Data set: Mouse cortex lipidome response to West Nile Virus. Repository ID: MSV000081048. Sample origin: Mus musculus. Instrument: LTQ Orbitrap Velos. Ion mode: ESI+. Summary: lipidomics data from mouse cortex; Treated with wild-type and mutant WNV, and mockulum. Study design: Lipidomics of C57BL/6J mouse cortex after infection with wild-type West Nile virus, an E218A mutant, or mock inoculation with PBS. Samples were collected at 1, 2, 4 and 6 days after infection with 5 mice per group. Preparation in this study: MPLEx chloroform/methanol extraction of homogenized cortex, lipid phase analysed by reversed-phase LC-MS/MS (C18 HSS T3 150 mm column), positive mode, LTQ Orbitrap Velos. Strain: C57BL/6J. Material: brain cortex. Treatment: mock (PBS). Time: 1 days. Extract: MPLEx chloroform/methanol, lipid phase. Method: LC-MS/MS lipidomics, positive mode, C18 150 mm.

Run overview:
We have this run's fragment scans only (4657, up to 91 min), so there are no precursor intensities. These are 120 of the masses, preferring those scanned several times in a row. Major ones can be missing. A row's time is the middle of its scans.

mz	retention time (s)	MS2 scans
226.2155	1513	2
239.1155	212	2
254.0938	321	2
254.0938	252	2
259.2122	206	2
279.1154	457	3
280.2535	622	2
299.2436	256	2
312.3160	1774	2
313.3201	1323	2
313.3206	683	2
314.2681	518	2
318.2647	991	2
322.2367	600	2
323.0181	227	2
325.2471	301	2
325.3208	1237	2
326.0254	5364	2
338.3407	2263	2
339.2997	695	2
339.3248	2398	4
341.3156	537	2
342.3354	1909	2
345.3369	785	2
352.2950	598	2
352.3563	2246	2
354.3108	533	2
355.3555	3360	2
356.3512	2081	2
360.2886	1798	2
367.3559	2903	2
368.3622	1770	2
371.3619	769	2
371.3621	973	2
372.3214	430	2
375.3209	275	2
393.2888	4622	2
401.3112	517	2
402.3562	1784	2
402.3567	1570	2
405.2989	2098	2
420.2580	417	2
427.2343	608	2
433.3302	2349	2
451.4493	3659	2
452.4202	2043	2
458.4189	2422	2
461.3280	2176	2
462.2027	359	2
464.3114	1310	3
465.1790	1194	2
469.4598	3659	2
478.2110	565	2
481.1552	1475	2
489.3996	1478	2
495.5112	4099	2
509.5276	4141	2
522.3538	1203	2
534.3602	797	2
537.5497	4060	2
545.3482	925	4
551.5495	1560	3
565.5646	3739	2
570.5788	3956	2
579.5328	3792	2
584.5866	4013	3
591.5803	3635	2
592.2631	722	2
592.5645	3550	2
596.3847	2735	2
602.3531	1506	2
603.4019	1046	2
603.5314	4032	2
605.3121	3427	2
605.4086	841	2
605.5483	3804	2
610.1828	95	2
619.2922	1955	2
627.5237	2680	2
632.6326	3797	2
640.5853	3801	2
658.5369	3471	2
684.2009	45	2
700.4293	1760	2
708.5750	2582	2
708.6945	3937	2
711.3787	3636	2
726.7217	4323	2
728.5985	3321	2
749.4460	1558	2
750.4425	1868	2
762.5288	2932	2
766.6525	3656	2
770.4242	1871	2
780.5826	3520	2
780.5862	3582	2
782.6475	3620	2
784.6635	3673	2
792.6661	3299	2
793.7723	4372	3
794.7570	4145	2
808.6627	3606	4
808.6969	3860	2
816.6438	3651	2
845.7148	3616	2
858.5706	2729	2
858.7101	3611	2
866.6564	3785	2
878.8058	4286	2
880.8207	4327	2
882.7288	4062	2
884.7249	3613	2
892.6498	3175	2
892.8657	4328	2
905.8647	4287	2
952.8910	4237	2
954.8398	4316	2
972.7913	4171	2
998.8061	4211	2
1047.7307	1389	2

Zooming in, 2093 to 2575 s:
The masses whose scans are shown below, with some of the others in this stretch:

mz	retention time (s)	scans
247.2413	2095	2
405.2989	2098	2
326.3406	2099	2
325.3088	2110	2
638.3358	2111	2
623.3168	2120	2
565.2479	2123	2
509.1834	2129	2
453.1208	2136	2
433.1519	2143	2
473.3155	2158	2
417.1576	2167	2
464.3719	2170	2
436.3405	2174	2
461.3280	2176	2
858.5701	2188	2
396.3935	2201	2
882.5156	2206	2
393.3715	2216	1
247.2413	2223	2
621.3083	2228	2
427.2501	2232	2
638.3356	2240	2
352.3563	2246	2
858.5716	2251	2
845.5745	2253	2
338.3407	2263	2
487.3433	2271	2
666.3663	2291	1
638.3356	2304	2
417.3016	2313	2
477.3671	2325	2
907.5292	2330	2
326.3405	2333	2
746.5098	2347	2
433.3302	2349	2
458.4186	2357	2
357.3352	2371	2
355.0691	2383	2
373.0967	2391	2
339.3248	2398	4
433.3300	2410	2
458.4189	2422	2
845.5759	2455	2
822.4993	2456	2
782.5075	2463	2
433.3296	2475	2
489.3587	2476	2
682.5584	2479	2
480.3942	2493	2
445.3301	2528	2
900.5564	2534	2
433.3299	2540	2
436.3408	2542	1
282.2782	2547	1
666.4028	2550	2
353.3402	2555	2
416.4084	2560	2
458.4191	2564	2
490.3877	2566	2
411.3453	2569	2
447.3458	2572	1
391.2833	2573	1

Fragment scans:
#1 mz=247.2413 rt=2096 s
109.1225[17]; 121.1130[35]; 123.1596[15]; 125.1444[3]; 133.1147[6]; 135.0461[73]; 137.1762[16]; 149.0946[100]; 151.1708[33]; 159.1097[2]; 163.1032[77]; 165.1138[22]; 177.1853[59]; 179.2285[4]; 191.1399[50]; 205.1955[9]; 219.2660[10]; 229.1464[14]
The ion is C18H31+. A better scan would help confirm this. Some main peaks are unassigned, so the spectrum may be mixed.

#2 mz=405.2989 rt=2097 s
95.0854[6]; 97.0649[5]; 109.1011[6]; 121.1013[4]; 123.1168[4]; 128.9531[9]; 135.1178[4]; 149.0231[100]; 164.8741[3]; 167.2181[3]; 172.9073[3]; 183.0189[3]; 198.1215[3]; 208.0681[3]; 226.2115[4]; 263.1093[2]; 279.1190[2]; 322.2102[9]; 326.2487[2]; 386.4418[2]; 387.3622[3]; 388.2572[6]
Ion formula probably C25H41O4+. Estimated probability 0.66.
Peak formulas, by exact mass: 95.0854 = C7H11+ | 97.0649 = C6H9O+ | 109.1011 = C8H13+ | 121.1013 = C9H13+ | 123.1168 = C9H15+ | 149.0231 = C8H5O3+

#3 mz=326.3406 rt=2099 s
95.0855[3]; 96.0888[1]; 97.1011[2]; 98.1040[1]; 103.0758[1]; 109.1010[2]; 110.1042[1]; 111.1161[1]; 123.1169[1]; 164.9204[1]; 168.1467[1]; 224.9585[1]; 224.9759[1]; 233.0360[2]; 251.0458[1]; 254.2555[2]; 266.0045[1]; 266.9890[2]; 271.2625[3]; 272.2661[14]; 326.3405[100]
Ion formula probably C21H44NO+. A better scan would help confirm this.

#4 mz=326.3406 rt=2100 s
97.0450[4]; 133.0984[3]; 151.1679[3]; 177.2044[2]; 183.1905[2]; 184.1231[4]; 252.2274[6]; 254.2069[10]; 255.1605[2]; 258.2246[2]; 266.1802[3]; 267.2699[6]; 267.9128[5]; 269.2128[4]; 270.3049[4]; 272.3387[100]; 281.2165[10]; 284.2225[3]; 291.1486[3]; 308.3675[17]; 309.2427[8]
Ion formula probably C21H44NO+. A better scan would help confirm this. Some main peaks are unassigned, so the spectrum may be mixed.

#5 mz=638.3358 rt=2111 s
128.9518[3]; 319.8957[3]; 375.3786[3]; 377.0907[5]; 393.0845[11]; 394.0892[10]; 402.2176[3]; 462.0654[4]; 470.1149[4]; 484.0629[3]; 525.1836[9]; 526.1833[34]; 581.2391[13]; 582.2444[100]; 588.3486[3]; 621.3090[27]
Ion formula probably C33H54NO7P2+. Another ion of the same compound would help confirm this. Some main peaks are unassigned, so the spectrum may be mixed.

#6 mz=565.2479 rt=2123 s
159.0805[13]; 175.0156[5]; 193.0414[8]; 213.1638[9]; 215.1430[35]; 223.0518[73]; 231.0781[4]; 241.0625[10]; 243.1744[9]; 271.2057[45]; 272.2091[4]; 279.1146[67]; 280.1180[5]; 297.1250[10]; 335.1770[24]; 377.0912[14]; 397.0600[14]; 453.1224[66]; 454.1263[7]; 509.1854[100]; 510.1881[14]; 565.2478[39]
Ion formula probably C29H43O7P2+. Estimated probability 0.58.
Peak formulas, by exact mass: 159.0805 = C11H11O+ | 175.0156 = C6H8O4P+ | 213.1638 = C16H21+ | 215.1430 = C15H19O+ | 223.0518 = C11H12O3P+ | 241.0625 = C11H14O4P+ | 243.1744 = C17H23O+ | 271.2057 = C19H27O+ | 279.1146 = C15H20O3P+ | 297.1250 = C15H22O4P+ | 335.1770 = C19H28O3P+ | 377.0912 = C15H23O7P2+ loss of C14H20 | 397.0600 = C17H19O7P2+ loss of C12H24 | 453.1224 = C21H27O7P2+ loss of C8H16 | 509.1854 = C25H35O7P2+ loss of C4H8 | 565.2478 = precursor

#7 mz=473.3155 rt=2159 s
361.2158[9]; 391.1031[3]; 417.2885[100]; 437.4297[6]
Ion formula probably C31H41N2O2+. Estimated probability 0.51.
Peak formulas, by exact mass: 361.2158 = C25H29O2+ loss of C6H12N2 | 417.2885 = C28H37N2O+ loss of C3H4O
Possible structures for C31H42N2O3 [M+H-H2O]+ (probability): Edasalonexent, CCC=CCC=CCC=CCC=CCC=CCC=CCCC(=O)NCCNC(=O)c1ccccc1O (0.27) | other (0.73)

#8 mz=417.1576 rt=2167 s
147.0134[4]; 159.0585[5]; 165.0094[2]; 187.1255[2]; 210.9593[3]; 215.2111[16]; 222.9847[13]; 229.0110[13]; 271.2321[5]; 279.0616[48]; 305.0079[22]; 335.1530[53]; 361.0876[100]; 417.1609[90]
Ion formula probably C19H31O6P2+. A better scan would help confirm this. Some main peaks are unassigned, so the spectrum may be mixed.

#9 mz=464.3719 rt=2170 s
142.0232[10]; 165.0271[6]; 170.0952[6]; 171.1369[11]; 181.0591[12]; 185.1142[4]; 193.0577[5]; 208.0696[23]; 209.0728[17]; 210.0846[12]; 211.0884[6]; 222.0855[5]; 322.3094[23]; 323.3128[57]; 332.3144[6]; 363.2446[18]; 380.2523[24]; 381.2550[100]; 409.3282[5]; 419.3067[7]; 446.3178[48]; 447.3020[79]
The ion is C28H50NO4+. A better scan would help confirm this. Some main peaks are unassigned, so the spectrum may be mixed.

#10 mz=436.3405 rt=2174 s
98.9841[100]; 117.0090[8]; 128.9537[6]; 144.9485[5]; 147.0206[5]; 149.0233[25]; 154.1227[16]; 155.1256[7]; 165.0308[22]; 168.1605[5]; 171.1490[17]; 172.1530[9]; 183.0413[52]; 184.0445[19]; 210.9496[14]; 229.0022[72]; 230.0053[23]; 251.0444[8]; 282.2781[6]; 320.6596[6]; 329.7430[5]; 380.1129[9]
Ion formula probably C26H46NO4+. A better scan would help confirm this. Some main peaks are unassigned, so the spectrum may be mixed.

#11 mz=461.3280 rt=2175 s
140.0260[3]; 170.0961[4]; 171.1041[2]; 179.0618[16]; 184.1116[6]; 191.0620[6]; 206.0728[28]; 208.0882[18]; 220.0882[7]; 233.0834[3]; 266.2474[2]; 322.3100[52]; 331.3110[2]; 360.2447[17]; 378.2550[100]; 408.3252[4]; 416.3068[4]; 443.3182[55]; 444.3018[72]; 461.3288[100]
Mass differences fit NH3 to 444.3018, H2O to 443.3182. Tentative formulas, best first: C28H46ClN2O+, score 0.58. The first would be C28H45ClN2O as [M+H]+. If C28H46ClN2O+: assigned ions: 444.3018 C28H43ClNO+, 443.3182 C28H44ClN2+, 416.3068 C27H43ClN+, 378.2550 C23H37ClNO+, 360.2447 C23H35ClN+, 322.3100 C21H40NO+, 220.0882 C13H15ClN+, 208.0882 C12H15ClN+, 206.0728 C12H13ClN+, 191.0620 C12H12Cl+, 184.1116 C13H14N+, 179.0618 C11H12Cl+, 170.0961 C12H12N+.

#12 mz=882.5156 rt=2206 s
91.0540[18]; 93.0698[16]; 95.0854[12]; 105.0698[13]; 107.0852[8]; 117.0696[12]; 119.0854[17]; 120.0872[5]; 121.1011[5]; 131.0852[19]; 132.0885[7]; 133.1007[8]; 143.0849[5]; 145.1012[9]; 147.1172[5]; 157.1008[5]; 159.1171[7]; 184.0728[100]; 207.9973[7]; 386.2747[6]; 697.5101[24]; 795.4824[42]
Fragments with one fitting formula: 159.1171 C12H15+, 157.1008 C12H13+, 147.1172 C11H15+, 145.1012 C11H13+, 133.1007 C10H13+, 131.0852 C10H11+, 121.1011 C9H13+, 119.0854 C9H11+, 117.0696 C9H9+, 107.0852 C8H11+, 105.0698 C8H9+, 95.0854 C7H11+, 93.0698 C7H9+, 91.0540 C7H7+.

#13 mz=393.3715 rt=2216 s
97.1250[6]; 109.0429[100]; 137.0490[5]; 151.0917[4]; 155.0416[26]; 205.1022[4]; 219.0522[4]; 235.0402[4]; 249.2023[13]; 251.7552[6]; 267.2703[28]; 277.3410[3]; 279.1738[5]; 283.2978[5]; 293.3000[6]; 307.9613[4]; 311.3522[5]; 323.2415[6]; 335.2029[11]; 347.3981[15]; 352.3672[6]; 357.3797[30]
Ion formula probably C26H49O2+. A better scan would help confirm this. Some main peaks are unassigned, so the spectrum may be mixed.

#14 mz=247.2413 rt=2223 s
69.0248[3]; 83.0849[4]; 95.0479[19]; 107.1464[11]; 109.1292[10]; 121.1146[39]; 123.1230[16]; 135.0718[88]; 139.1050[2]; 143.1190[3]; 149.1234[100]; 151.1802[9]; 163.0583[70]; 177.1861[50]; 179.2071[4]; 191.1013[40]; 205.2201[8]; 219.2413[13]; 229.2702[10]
The ion is C18H31+. A better scan would help confirm this. Some main peaks are unassigned, so the spectrum may be mixed.

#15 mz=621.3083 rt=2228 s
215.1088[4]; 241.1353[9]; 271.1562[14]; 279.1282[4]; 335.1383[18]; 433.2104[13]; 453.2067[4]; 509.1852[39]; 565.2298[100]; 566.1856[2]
The ion is C33H51O7P2+. A better scan would help confirm this.

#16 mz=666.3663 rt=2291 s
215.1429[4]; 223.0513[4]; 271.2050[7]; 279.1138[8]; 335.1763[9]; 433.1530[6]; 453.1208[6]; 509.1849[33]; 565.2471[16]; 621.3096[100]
Mass differences fit C2H7N to 621.3096. Tentative formulas, best first: C35H58NO7P2+, score 0.41.

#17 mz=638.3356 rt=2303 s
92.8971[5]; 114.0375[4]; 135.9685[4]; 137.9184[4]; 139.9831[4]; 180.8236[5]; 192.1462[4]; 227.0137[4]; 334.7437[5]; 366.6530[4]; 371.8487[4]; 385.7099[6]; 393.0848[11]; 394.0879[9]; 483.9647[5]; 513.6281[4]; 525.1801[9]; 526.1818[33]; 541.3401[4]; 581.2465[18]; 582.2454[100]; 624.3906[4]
Ion formula probably C33H54NO7P2+. Another ion of the same compound would help confirm this. Some main peaks are unassigned, so the spectrum may be mixed.

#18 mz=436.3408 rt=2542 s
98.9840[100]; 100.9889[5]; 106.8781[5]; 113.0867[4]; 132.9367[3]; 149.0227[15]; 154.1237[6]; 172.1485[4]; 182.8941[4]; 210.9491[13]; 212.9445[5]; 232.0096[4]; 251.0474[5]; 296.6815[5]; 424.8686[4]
Ion formula probably C26H46NO4+. Some main peaks are unassigned, so the spectrum may be mixed.

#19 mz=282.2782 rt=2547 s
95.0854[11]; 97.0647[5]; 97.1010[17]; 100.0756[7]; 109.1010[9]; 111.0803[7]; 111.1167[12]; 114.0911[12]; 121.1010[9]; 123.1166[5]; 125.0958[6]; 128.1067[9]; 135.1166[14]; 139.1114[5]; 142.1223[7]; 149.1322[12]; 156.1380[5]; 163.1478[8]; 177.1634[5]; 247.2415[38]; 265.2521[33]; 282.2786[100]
A weak lead: FA 18:1 amide, C18H35NO, [M+H]+. Estimated probability 0.53.
Peak formulas, by exact mass: 95.0854 = C7H11+ loss of C11H25NO | 97.0647 = C6H9O+ loss of C12H27N | 97.1010 = C7H13+ loss of C11H23NO | 100.0756 = C5H10NO+ loss of C13H26 | 109.1010 = C8H13+ loss of C10H23NO | 111.0803 = C7H11O+ loss of C11H25N | 111.1167 = C8H15+ loss of C10H21NO | 114.0911 = C6H12NO+ loss of C12H24 | 121.1010 = C9H13+ | 123.1166 = C9H15+ loss of C9H21NO | 125.0958 = C8H13O+ loss of C10H23N | 128.1067 = C7H14NO+ loss of C11H22 | 135.1166 = C10H15+ | 139.1114 = C9H15O+ loss of C9H21N | 142.1223 = C8H16NO+ loss of C10H20 | 149.1322 = C11H17+ | 156.1380 = C9H18NO+ loss of C9H18 | 247.2415 = C18H31+ loss of H2O + NH3 | 265.2521 = C18H33O+ loss of NH3 | 282.2786 = precursor

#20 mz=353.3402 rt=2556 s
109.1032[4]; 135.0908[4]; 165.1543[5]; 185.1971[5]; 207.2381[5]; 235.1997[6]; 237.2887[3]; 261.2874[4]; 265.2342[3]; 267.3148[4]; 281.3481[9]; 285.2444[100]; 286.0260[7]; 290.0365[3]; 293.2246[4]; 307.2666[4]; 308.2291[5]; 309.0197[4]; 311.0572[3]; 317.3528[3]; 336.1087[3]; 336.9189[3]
The ion is C23H45O2+. A better scan would help confirm this.

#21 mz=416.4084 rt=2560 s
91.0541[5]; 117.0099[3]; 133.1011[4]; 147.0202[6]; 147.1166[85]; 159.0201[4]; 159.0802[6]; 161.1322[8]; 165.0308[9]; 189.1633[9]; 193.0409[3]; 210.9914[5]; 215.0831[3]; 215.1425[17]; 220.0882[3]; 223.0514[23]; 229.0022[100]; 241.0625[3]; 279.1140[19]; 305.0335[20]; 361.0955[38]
Fragments with one fitting formula: 161.1322 C12H17+, 147.1166 C11H15+.

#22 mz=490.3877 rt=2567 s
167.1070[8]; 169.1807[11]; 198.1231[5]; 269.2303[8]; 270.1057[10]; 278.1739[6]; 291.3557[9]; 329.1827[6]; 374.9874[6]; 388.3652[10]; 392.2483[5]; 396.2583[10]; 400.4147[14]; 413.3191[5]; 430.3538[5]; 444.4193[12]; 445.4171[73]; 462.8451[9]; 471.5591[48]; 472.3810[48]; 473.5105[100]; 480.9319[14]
Ion formula probably C30H52NO4+.

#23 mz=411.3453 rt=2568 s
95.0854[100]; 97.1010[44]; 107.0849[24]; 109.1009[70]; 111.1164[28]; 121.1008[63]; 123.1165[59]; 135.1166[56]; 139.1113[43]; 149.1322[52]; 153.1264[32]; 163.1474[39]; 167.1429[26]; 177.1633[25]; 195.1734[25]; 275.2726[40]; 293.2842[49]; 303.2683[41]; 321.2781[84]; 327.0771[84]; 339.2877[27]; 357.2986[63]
Ion formula probably C25H47O4+. Estimated probability 0.74.
Peak formulas, by exact mass: 95.0854 = C7H11+ | 97.1010 = C7H13+ | 107.0849 = C8H11+ | 109.1009 = C8H13+ | 111.1164 = C8H15+ | 121.1008 = C9H13+ | 123.1165 = C9H15+ | 135.1166 = C10H15+ | 139.1113 = C9H15O+ | 149.1322 = C11H17+ | 153.1264 = C10H17O+ | 163.1474 = C12H19+ | 167.1429 = C11H19O+ | 177.1633 = C13H21+ | 195.1734 = C13H23O+ | 275.2726 = C20H35+ loss of C5H12O4 | 293.2842 = C20H37O+ loss of C5H10O3 | 321.2781 = C21H37O2+ loss of C4H10O2 | 339.2877 = C21H39O3+ loss of C4H8O | 357.2986 = C21H41O4+ loss of C4H6

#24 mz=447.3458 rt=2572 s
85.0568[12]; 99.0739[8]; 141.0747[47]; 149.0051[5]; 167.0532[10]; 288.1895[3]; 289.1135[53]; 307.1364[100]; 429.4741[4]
Ion formula probably C28H47O4+. A better scan would help confirm this. Some main peaks are unassigned, so the spectrum may be mixed.

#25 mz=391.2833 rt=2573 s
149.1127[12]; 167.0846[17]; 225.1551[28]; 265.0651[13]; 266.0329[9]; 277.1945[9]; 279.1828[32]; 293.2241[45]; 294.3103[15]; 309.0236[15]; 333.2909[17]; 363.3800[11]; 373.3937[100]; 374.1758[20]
Ion formula probably C24H39O4+. A better scan would help confirm this.

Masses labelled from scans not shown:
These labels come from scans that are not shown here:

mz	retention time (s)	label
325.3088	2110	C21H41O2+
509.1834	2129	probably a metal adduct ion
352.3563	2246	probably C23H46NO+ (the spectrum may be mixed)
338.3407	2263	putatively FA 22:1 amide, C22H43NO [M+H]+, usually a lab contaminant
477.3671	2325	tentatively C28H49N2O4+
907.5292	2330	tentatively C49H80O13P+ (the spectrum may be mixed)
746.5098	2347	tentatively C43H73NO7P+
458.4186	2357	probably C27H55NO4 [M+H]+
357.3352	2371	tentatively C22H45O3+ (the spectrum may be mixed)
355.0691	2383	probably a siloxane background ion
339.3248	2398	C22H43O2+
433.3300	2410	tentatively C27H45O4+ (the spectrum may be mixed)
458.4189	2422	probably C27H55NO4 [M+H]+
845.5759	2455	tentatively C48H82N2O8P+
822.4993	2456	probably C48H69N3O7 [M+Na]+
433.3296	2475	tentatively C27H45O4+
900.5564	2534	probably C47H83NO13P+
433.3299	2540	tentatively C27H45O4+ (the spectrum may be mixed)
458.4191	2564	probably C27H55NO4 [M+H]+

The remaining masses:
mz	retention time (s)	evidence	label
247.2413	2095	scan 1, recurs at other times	probably C18H31+ (the spectrum may be mixed) (perhaps background, or a peak's tail)
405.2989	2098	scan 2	tentatively C25H41O4+
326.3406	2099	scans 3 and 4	tentatively C21H44NO+
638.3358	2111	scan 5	tentatively C33H54NO7P2+ (the spectrum may be mixed)
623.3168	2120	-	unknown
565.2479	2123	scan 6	tentatively C29H43O7P2+
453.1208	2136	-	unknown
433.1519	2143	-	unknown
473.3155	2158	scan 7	tentatively C31H41N2O2+
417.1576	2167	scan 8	tentatively C19H31O6P2+ (the spectrum may be mixed)
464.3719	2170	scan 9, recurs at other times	probably C28H50NO4+ (the spectrum may be mixed) (perhaps background, or a peak's tail)
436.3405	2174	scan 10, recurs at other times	tentatively C26H46NO4+ (the spectrum may be mixed) (perhaps background, or a peak's tail)
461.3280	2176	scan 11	unknown
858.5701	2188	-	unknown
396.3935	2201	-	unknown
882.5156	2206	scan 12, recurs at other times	unknown (perhaps background, or a peak's tail)
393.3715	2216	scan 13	tentatively C26H49O2+ (the spectrum may be mixed)
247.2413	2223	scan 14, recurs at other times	probably C18H31+ (the spectrum may be mixed) (perhaps background, or a peak's tail)
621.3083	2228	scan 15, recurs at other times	probably C33H51O7P2+ (perhaps background, or a peak's tail)
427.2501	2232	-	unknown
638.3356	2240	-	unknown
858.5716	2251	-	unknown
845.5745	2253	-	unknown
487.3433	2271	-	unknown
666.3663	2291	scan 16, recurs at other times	unknown (perhaps background, or a peak's tail)
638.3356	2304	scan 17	tentatively C33H54NO7P2+ (the spectrum may be mixed)
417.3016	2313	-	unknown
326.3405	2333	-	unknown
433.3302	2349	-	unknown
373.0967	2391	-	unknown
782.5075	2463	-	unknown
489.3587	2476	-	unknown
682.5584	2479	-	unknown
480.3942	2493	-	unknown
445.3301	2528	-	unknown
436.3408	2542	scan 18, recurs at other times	tentatively C26H46NO4+ (the spectrum may be mixed) (perhaps background, or a peak's tail)
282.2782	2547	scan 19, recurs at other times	tentatively FA 18:1 amide, C18H35NO [M+H]+, usually a lab contaminant (perhaps background, or a peak's tail)
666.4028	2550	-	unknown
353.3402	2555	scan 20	probably C23H45O2+
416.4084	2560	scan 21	unknown
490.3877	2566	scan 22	tentatively C30H52NO4+
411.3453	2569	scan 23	tentatively C25H47O4+
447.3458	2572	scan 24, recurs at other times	tentatively C28H47O4+ (the spectrum may be mixed) (perhaps background, or a peak's tail)
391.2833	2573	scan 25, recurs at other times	tentatively C24H39O4+ (perhaps background, or a peak's tail)